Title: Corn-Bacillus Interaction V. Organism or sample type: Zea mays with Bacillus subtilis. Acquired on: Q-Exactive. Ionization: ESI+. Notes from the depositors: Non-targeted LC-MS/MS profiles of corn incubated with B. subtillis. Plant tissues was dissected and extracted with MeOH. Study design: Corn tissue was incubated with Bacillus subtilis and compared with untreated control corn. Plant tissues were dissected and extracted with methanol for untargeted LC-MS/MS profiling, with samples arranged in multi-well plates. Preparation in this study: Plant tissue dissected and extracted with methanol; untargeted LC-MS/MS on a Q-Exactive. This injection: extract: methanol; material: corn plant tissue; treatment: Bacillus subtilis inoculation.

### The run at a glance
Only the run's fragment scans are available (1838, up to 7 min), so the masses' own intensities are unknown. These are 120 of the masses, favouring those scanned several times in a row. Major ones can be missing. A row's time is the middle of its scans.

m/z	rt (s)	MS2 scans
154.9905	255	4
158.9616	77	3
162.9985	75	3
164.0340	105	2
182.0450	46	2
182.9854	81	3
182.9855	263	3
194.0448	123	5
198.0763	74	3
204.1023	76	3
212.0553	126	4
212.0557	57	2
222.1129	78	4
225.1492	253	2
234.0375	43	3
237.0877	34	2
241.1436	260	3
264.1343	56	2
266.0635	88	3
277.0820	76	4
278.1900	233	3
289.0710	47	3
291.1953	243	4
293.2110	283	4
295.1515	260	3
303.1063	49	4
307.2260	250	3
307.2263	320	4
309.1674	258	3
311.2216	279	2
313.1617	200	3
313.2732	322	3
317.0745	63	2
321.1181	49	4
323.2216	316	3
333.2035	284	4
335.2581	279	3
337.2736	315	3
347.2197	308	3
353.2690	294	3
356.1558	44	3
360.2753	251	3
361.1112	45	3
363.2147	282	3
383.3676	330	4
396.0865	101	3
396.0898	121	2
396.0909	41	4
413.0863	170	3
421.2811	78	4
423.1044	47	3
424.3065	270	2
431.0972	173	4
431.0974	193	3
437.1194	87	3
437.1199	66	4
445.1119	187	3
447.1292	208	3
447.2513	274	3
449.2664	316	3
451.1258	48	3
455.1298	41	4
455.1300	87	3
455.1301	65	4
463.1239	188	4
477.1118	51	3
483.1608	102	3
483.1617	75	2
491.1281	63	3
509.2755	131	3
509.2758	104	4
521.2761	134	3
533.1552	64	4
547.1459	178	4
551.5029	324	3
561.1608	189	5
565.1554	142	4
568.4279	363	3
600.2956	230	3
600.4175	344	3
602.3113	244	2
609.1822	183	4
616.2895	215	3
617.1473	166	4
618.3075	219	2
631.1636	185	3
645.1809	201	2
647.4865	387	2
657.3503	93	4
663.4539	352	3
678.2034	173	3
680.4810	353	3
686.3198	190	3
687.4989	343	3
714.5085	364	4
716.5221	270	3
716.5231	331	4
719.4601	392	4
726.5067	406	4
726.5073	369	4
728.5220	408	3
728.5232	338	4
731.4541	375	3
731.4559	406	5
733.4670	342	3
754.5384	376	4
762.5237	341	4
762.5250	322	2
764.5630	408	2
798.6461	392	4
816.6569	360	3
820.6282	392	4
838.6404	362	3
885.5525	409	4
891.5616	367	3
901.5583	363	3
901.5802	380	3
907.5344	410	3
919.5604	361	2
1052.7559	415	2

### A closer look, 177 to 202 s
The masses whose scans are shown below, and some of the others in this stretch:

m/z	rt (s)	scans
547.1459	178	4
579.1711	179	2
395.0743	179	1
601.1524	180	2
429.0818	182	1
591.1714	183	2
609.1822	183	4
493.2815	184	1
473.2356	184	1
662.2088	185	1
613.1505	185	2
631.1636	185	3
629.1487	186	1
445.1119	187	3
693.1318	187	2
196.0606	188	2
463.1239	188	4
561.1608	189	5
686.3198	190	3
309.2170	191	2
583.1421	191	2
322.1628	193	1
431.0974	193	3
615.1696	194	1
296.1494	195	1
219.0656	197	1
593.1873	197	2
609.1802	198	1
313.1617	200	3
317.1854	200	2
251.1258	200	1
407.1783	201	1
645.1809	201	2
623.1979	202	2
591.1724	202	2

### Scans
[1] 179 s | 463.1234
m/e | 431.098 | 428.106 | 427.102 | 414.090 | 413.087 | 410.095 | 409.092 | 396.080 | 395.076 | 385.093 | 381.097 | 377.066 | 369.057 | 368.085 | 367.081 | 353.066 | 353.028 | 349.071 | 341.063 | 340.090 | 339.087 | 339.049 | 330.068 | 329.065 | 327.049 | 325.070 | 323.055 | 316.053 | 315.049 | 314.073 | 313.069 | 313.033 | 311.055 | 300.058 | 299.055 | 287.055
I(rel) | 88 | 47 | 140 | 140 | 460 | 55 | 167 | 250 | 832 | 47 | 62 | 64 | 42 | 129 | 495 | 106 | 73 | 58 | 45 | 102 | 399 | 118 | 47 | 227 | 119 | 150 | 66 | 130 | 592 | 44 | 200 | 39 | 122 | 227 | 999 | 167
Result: Composition C22H23O11+; not identified further.
Peak assignments: 431.098: C21H19O10+ loss of CH4O; 427.102: C22H19O9+ loss of 2 H2O; 413.087: C21H17O9+; 409.092: C22H17O8+ loss of 3 H2O; 395.076: C21H15O8+; 385.093: C20H17O8+ loss of C2H6O3; 381.097: C21H17O7+; 377.066: C21H13O7+; 367.081: C20H15O7+; 353.066: C19H13O7+; 349.071: C20H13O6+; 339.087: C19H15O6+; 329.065: C17H13O7+; 327.049: C17H11O7+; 325.070: C18H13O6+; 315.049: C16H11O7+; 311.055: C17H11O6+; 299.055: C16H11O6+; 287.055: C15H11O6+

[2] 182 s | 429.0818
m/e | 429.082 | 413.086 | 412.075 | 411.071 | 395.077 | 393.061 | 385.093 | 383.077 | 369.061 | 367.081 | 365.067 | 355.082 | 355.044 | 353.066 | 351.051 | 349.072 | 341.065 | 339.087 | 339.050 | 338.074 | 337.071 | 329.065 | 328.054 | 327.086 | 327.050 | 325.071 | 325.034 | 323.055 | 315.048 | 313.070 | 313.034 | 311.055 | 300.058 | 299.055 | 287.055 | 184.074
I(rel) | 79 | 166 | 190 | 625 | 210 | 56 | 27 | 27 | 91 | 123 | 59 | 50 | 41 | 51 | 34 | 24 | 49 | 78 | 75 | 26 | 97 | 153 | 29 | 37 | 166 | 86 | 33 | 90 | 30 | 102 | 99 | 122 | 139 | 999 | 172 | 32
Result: Composition C21H17O10+; not identified further. Likely class: Flavonoids.
Peak assignments: 429.082: C21H17O10+ (precursor); 411.071: C21H15O9+ loss of H2O; 393.061: C21H13O8+ loss of 2 H2O; 369.061: C19H13O8+ loss of C2H4O2; 367.081: C20H15O7+ loss of CH2O3; 365.067: C20H13O7+ loss of CH2O2 + H2O; 355.082: C19H15O7+ loss of C2H2O3; 355.044: C18H11O8+ loss of C3H6O2; 353.066: C19H13O7+ loss of C2H4O3; 341.065: C18H13O7+ loss of C3H4O3; 339.087: C19H15O6+ loss of C2H2O4; 339.050: C18H11O7+ loss of C3H6O3; 337.071: C19H13O6+ loss of C2H4O4; 329.065: C17H13O7+; 327.050: C17H11O7+; 325.071: C18H13O6+; 323.055: C18H11O6+; 313.070: C17H13O6+; 313.034: C16H9O7+; 311.055: C17H11O6+; 299.055: C16H11O6+; 287.055: C15H11O6+

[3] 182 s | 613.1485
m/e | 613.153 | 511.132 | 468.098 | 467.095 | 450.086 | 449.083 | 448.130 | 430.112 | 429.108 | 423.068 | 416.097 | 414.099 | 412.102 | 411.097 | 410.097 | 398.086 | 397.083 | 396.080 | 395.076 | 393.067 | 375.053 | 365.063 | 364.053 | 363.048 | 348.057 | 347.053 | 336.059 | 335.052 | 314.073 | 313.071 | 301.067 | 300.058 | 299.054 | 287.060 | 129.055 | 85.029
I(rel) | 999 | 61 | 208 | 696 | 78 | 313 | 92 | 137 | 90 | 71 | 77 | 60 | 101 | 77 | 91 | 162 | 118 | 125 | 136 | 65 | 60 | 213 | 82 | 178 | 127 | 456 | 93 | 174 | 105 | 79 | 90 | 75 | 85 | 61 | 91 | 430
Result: Low-mass fragments fit 129.055 C6H9O3+, 85.029 C4H5O2+.

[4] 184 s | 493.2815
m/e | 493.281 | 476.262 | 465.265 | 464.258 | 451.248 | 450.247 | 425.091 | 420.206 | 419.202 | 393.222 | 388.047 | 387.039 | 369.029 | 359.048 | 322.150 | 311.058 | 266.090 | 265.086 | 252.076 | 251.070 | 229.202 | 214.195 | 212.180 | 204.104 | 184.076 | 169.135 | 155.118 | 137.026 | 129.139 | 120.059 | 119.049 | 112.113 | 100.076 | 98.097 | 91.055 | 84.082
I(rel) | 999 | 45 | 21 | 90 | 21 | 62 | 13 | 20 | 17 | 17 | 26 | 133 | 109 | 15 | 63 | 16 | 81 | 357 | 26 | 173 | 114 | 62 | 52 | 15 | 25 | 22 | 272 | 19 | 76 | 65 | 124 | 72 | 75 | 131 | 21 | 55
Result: Ion C28H37N4O4+, likely [M+H]+ of C28H36N4O4; structure open. A better scan would help confirm this.
Peak assignments: 493.281: C28H37N4O4+ (precursor); 265.086: C17H13O3+; 251.070: C16H11O3+; 229.202: C11H25N4O+; 184.076: C12H10NO+; 155.118: C8H15N2O+; 129.139: C7H17N2+; 119.049: C8H7O+; 100.076: C5H10NO+; 98.097: C6H12N+; 84.082: C5H10N+
Possible structures for C28H36N4O4 [M+H]+ (probability): 0.22 O=C1C2c3cc(ccc3OC2c2ccc(O)cc2)C2CC(O)=NCCCN1CCCCNCCCN2; 0.12 O=C1CC2NCCCNCCCCN(CCCN1)C(=O)C=Cc1ccc(O)c(c1)Oc1ccc2cc1; 0.12 O=C1CC2NCCCNCCCCN(CCCN1)C(=O)C1c3c(cccc32)OC1c1ccc(O)cc1; 0.54 none of these

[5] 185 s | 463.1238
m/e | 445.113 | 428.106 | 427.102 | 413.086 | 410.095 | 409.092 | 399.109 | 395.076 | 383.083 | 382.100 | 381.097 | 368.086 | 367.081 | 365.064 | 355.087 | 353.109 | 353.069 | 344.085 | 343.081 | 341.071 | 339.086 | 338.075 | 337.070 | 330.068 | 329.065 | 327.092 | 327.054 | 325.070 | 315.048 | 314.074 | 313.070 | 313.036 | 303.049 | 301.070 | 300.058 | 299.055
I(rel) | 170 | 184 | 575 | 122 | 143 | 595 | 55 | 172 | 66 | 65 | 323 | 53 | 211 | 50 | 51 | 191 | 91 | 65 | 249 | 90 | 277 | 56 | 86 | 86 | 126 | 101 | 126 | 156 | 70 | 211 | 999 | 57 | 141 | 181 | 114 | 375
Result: Composition C22H23O11+; not identified further.
Peak assignments: 445.113: C22H21O10+ loss of H2O; 427.102: C22H19O9+ loss of 2 H2O; 413.086: C21H17O9+; 409.092: C22H17O8+ loss of 3 H2O; 399.109: C21H19O8+ loss of CH2O2 + H2O; 395.076: C21H15O8+; 381.097: C21H17O7+; 367.081: C20H15O7+; 365.064: C20H13O7+; 343.081: C18H15O7+; 339.086: C19H15O6+; 337.070: C19H13O6+; 329.065: C17H13O7+; 325.070: C18H13O6+; 313.070: C17H13O6+; 303.049: C15H11O7+; 301.070: C16H13O6+; 299.055: C16H11O6+

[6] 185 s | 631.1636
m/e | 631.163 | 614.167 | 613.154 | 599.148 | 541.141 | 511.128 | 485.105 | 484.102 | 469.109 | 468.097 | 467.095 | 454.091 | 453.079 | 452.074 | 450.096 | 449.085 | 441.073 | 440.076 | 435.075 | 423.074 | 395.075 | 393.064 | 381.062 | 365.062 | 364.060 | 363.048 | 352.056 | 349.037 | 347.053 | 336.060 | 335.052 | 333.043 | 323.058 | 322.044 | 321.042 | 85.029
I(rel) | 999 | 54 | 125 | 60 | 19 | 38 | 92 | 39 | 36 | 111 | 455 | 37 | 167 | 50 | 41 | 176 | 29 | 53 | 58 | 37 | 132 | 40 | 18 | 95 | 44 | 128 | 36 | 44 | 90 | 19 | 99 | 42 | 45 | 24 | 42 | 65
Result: [M+Na]+ of C28H32O15; a weak lead is COc1cc2oc(-c3ccc(O)c(O)c3)cc(=O)c2c(O)c1C1OC(CO)C(O)C(O)C1OC1OC(C)C(O)C(O)C1O or something close to it.
Peak assignments: 631.163: C28H32NaO15+ (precursor); 613.154: C28H30NaO14+ loss of H2O; 485.105: C22H22NaO11+; 469.109: C22H22NaO10+; 467.095: C22H20NaO10+; 453.079: C21H18NaO10+; 449.085: C22H18NaO9+; 435.075: C14H20NaO14+; 423.074: C13H20NaO14+; 393.064: C12H18NaO13+; 365.062: C18H14NaO7+; 363.048: C18H12NaO7+; 349.037: C10H14NaO12+; 347.053: C18H12NaO6+; 335.052: C17H12NaO6+; 333.043: C10H14NaO11+; 323.058: C9H16NaO11+; 321.042: C9H14NaO11+; 85.029: C4H5O2+

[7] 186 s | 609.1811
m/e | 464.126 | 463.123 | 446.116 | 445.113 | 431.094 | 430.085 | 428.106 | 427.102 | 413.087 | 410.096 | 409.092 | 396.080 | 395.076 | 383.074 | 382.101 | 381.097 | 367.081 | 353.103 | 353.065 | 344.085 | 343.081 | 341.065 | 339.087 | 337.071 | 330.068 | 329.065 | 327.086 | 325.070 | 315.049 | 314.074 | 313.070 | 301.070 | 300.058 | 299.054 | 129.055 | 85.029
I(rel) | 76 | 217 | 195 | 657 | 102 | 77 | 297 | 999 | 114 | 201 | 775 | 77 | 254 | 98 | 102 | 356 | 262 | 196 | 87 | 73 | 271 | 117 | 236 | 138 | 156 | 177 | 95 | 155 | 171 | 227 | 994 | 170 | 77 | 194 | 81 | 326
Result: Elutes with scan 6, and together they fit one molecule, C28H32O15, as [M+Na]+ there and [M+H]+ here. That would make the ion C28H33O15+.
Peak assignments: 463.123: C22H23O11+; 445.113: C22H21O10+; 427.102: C22H19O9+; 413.087: C21H17O9+; 381.097: C21H17O7+; 367.081: C20H15O7+; 353.103: C20H17O6+; 353.065: C19H13O7+; 343.081: C18H15O7+; 341.065: C18H13O7+; 339.087: C19H15O6+; 337.071: C19H13O6+; 329.065: C17H13O7+; 327.086: C18H15O6+; 325.070: C18H13O6+; 313.070: C17H13O6+; 301.070: C16H13O6+; 299.054: C16H11O6+; 129.055: C6H9O3+; 85.029: C4H5O2+

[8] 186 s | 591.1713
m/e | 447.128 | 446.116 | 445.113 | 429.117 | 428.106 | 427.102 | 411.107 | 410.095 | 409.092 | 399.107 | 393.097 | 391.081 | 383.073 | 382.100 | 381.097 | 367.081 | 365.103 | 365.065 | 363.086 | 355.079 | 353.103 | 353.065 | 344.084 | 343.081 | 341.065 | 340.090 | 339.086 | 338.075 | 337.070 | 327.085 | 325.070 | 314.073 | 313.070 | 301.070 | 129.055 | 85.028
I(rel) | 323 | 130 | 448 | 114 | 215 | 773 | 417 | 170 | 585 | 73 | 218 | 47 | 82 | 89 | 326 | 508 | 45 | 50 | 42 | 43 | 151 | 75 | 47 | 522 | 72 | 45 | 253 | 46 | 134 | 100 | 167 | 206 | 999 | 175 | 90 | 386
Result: Ion C28H31O14+, likely [M+H]+ of C28H30O14; structure open. Likely class: Flavonoids.
Peak assignments: 447.128: C22H23O10+; 445.113: C22H21O10+; 429.117: C22H21O9+; 427.102: C22H19O9+; 411.107: C22H19O8+; 409.092: C22H17O8+; 399.107: C21H19O8+; 393.097: C22H17O7+; 381.097: C21H17O7+; 367.081: C20H15O7+; 365.103: C21H17O6+; 365.065: C20H13O7+; 363.086: C21H15O6+; 353.103: C20H17O6+; 353.065: C19H13O7+; 343.081: C18H15O7+; 341.065: C18H13O7+; 339.086: C19H15O6+; 337.070: C19H13O6+; 327.085: C18H15O6+; 325.070: C18H13O6+; 313.070: C17H13O6+; 301.070: C16H13O6+; 129.055: C6H9O3+; 85.028: C4H5O2+
Possible structures for C28H30O14 [M+H]+ (probability): 0.13 COc1cc(-c2cc(=O)c3c(O)c(C4OC(C)C(O)C(=O)C4OC4OC(C)C(O)C(O)C4O)c(O)cc3o2)ccc1O (in silico); 0.87 none of these

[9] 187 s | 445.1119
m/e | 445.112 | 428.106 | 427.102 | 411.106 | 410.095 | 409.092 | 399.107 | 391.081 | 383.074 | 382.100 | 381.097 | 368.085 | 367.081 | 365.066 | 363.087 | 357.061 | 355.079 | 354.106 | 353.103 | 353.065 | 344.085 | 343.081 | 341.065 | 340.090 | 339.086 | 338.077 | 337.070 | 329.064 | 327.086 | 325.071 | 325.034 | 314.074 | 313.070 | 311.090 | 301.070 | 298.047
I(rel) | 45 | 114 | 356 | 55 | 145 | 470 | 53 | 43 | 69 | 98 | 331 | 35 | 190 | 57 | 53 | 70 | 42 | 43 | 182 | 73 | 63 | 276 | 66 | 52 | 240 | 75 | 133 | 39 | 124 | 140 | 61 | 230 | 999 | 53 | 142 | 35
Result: Ion C22H21O10+, likely [M+H]+ of C22H20O10; structure open. Likely class: Flavonoids.
Peak assignments: 445.112: C22H21O10+ (precursor); 427.102: C22H19O9+ loss of H2O; 409.092: C22H17O8+ loss of 2 H2O; 399.107: C21H19O8+ loss of CH2O2; 391.081: C22H15O7+ loss of 3 H2O; 381.097: C21H17O7+ loss of CH2O2 + H2O; 367.081: C20H15O7+ loss of C2H6O3; 365.066: C20H13O7+; 363.087: C21H15O6+; 357.061: C18H13O8+ loss of C4H8O2; 353.103: C20H17O6+ loss of C2H4O4; 353.065: C19H13O7+ loss of C3H8O3; 343.081: C18H15O7+; 341.065: C18H13O7+; 339.086: C19H15O6+; 337.070: C19H13O6+; 327.086: C18H15O6+; 325.071: C18H13O6+; 325.034: C17H9O7+; 313.070: C17H13O6+; 301.070: C16H13O6+

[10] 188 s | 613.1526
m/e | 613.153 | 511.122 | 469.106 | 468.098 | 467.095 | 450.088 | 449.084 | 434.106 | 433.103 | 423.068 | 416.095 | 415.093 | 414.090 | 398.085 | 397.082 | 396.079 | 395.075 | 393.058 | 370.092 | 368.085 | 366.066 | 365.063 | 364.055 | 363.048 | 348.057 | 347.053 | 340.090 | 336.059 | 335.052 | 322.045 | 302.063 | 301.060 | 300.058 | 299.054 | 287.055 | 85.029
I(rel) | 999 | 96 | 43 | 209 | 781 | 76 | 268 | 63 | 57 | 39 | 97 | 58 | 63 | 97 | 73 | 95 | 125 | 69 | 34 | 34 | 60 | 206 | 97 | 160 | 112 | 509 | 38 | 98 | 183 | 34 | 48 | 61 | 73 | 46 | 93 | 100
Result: Ion C28H30NaO14+, likely [M+Na]+ of C28H30O14; structure open.
Peak assignments: 613.153: C28H30NaO14+ (precursor); 467.095: C22H20NaO10+; 449.084: C22H18NaO9+; 423.068: C20H16NaO9+; 416.095: C17H20O12+•; 398.085: C17H18O11+•; 395.075: C19H16NaO8+; 393.058: C19H14NaO8+; 365.063: C18H14NaO7+; 364.055: C18H13NaO7+•; 363.048: C18H12NaO7+; 347.053: C18H12NaO6+; 335.052: C17H12NaO6+; 287.055: C15H11O6+; 85.029: C4H5O2+

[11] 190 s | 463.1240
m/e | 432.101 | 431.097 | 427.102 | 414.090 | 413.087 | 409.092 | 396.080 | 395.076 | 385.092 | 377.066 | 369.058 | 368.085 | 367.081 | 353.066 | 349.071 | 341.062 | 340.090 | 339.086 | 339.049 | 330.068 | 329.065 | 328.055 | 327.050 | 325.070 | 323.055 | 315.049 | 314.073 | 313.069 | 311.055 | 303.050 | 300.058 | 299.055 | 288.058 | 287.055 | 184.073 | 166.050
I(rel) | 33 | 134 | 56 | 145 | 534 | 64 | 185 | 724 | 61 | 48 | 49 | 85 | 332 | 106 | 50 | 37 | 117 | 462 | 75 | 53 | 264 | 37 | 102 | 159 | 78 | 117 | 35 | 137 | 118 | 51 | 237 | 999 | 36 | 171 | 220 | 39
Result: Composition C22H23O11+; not identified further. Likely class: Flavonoids.
Peak assignments: 431.097: C21H19O10+ loss of CH4O; 427.102: C22H19O9+ loss of 2 H2O; 413.087: C21H17O9+; 409.092: C22H17O8+ loss of 3 H2O; 395.076: C21H15O8+; 385.092: C20H17O8+ loss of C2H6O3; 377.066: C21H13O7+; 367.081: C20H15O7+; 353.066: C19H13O7+; 349.071: C20H13O6+; 339.086: C19H15O6+; 329.065: C17H13O7+; 327.050: C17H11O7+; 325.070: C18H13O6+; 315.049: C16H11O7+; 311.055: C17H11O6+; 303.050: C15H11O7+; 299.055: C16H11O6+; 287.055: C15H11O6+

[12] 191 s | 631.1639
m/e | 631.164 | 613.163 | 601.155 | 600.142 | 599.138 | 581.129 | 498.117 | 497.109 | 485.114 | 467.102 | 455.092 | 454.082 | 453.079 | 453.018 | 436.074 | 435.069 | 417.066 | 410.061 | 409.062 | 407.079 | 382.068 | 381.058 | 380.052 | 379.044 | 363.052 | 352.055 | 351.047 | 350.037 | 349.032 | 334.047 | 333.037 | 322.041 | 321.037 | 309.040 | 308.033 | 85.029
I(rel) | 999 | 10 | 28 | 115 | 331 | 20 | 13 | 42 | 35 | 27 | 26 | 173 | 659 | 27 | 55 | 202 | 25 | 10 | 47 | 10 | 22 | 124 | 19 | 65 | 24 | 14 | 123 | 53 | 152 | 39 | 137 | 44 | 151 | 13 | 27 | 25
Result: [M+Na]+ of C28H32O15; a weak lead is COc1cc2oc(-c3ccc(O)c(O)c3)cc(=O)c2c(O)c1C1OC(CO)C(O)C(O)C1OC1OC(C)C(O)C(O)C1O or something close to it.
Peak assignments: 631.164: C28H32NaO15+ (precursor); 601.155: C27H30NaO14+ loss of CH2O; 599.138: C27H28NaO14+ loss of CH4O; 497.109: C25H21O11+; 453.079: C21H18NaO10+; 435.069: C21H16NaO9+; 409.062: C14H17O14+; 381.058: C18H14NaO8+; 379.044: C18H12NaO8+; 351.047: C17H12NaO7+; 349.032: C17H10NaO7+; 333.037: C17H10NaO6+; 321.037: C16H10NaO6+

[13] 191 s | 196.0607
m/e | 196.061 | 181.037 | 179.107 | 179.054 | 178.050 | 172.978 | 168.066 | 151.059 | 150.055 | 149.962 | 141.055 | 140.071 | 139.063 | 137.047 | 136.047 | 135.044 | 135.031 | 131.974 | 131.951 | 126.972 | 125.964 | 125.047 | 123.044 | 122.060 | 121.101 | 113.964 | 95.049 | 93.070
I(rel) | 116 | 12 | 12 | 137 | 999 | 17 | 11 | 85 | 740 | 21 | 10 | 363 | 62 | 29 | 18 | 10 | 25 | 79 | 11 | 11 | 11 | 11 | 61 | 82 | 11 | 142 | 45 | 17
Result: Ion C9H10NO4+, likely [M+H]+ of C9H9NO4; structure open.
Peak assignments: 196.061: C9H10NO4+ (precursor); 178.050: C9H8NO3+ loss of H2O; 150.055: C8H8NO2+ loss of CH2O2; 140.071: C7H10NO2+ loss of C2O2; 123.044: C7H7O2+ loss of C2H3NO2; 122.060: C7H8NO+ loss of C2H2O3; 95.049: C6H7O+
Possible structures for C9H9NO4 [M+H]+ (probability): 0.42 2-Hydroxy-7-methoxy-2H-1,4-benzoxazin-3(4H)-one, COc1ccc2c(c1)OC(O)C(=O)N2; 0.58 none of these

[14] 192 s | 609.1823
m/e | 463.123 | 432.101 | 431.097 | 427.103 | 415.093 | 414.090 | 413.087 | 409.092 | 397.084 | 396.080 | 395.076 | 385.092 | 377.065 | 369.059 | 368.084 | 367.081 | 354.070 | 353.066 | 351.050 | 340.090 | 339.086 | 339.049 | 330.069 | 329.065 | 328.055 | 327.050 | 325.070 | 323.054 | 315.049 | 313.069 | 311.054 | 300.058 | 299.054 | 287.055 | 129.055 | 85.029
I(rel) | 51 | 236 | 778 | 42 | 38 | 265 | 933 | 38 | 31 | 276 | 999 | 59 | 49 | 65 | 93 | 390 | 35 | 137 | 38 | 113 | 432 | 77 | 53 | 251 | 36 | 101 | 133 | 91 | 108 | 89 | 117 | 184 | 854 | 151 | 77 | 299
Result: Comes out with scan 6, and together they fit one molecule, C28H32O15, as [M+Na]+ there and [M+H]+ here. The ion is then C28H33O15+.
Peak assignments: 463.123: C22H23O11+; 431.097: C21H19O10+; 427.103: C22H19O9+; 413.087: C21H17O9+; 385.092: C20H17O8+; 367.081: C20H15O7+; 353.066: C19H13O7+; 339.086: C19H15O6+; 339.049: C18H11O7+; 329.065: C17H13O7+; 327.050: C17H11O7+; 325.070: C18H13O6+; 323.054: C18H11O6+; 315.049: C16H11O7+; 311.054: C17H11O6+; 299.054: C16H11O6+; 287.055: C15H11O6+; 129.055: C6H9O3+; 85.029: C4H5O2+

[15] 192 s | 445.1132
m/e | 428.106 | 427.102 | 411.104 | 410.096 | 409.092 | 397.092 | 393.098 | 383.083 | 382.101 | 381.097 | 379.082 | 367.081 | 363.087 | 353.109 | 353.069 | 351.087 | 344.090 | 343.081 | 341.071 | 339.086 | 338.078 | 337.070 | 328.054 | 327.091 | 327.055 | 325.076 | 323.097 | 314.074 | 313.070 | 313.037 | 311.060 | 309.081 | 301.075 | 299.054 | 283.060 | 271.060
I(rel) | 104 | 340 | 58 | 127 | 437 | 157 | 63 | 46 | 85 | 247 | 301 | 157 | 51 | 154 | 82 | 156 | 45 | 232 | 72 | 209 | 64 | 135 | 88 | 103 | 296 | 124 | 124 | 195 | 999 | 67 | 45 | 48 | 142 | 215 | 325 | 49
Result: Ion C22H21O10+, likely [M+H]+ of C22H20O10; structure open. Likely class: Flavonoids.
Peak assignments: 427.102: C22H19O9+ loss of H2O; 409.092: C22H17O8+ loss of 2 H2O; 397.092: C21H17O8+ loss of CH4O2; 381.097: C21H17O7+ loss of CH2O2 + H2O; 379.082: C21H15O7+; 367.081: C20H15O7+ loss of C2H6O3; 363.087: C21H15O6+; 351.087: C20H15O6+ loss of C2H6O4; 343.081: C18H15O7+; 339.086: C19H15O6+; 337.070: C19H13O6+; 313.070: C17H13O6+; 299.054: C16H11O6+; 283.060: C16H11O5+; 271.060: C15H11O5+

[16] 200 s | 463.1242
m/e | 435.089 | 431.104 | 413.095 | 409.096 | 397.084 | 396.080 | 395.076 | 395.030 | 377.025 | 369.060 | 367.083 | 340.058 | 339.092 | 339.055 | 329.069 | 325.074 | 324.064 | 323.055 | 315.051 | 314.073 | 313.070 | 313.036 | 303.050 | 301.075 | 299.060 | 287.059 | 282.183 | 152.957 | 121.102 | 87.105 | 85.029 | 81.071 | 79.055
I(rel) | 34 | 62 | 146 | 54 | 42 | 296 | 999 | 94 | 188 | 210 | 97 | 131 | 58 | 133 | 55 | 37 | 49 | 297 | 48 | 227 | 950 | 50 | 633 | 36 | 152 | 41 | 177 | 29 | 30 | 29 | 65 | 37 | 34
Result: Tentative composition C22H23O11+.
Peak assignments: 395.076: C21H15O8+; 369.060: C19H13O8+; 340.058: C18H12O7+•; 315.051: C16H11O7+; 313.070: C17H13O6+; 303.050: C15H11O7+; 85.029: C4H5O2+

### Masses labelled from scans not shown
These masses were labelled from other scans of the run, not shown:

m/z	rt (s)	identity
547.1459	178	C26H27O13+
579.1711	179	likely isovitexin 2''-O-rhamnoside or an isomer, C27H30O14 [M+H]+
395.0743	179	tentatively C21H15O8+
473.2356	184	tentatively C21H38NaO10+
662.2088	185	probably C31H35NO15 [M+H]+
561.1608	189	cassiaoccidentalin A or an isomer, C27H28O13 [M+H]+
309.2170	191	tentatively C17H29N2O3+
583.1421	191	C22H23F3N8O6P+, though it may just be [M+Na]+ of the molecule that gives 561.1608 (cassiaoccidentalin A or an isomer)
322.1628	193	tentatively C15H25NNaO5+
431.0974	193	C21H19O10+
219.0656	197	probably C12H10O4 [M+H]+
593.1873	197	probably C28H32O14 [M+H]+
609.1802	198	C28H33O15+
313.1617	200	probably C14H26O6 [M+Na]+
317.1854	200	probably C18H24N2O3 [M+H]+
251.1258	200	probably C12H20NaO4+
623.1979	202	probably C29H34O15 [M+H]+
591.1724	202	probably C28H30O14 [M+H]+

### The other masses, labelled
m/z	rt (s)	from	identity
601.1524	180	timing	probably [M+Na]+ of the molecule that gives 579.1711 (likely isovitexin 2''-O-rhamnoside or an isomer)
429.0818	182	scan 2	C21H17O10+
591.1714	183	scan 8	probably C28H30O14 [M+H]+
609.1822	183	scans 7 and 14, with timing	probably [M+H]+ of the molecule that gives 631.1636 (C28H32O15)
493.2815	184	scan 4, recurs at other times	probably C28H36N4O4 [M+H]+ (perhaps background, or a peak's tail)
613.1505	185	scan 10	probably C28H30O14 [M+Na]+
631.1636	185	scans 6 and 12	tentatively COc1cc2oc(-c3ccc(O)c(O)c3)cc(=O)c2c(O)c1C1OC(CO)C(O)C(O)C1OC1OC(C)C(O)C(O)C1O or an isomer, C28H32O15 [M+Na]+
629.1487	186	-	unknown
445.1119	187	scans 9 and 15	probably C22H20O10 [M+H]+
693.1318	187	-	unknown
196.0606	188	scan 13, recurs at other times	probably C9H9NO4 [M+H]+ (perhaps background, or a peak's tail)
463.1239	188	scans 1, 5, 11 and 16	C22H23O11+
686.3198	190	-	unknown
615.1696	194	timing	probably [M+Na]+ of the molecule that gives 593.1873 (C28H32O14)
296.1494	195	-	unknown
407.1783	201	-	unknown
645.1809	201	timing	probably [M+Na]+ of the molecule that gives 623.1979 (C29H34O15)

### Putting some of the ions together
- At 179 s, 2 masses probably come from one molecule, likely isovitexin 2''-O-rhamnoside or an isomer (C27H30O14): 579.1711 [M+H]+ and 601.1524 [M+Na]+.
- At 185 s, 2 masses probably come from one molecule, tentatively COc1cc2oc(-c3ccc(O)c(O)c3)cc(=O)c2c(O)c1C1OC(CO)C(O)C(O)C1OC1OC(C)C(O)C(O)C1O or an isomer (C28H32O15): 631.1636 [M+Na]+ and 609.1822 [M+H]+.
- At 197 s, 2 masses probably come from one molecule, C28H32O14: 593.1873 [M+H]+ and 615.1696 [M+Na]+.
- At 202 s, 2 masses probably come from one molecule, C29H34O15: 623.1979 [M+H]+ and 645.1809 [M+Na]+.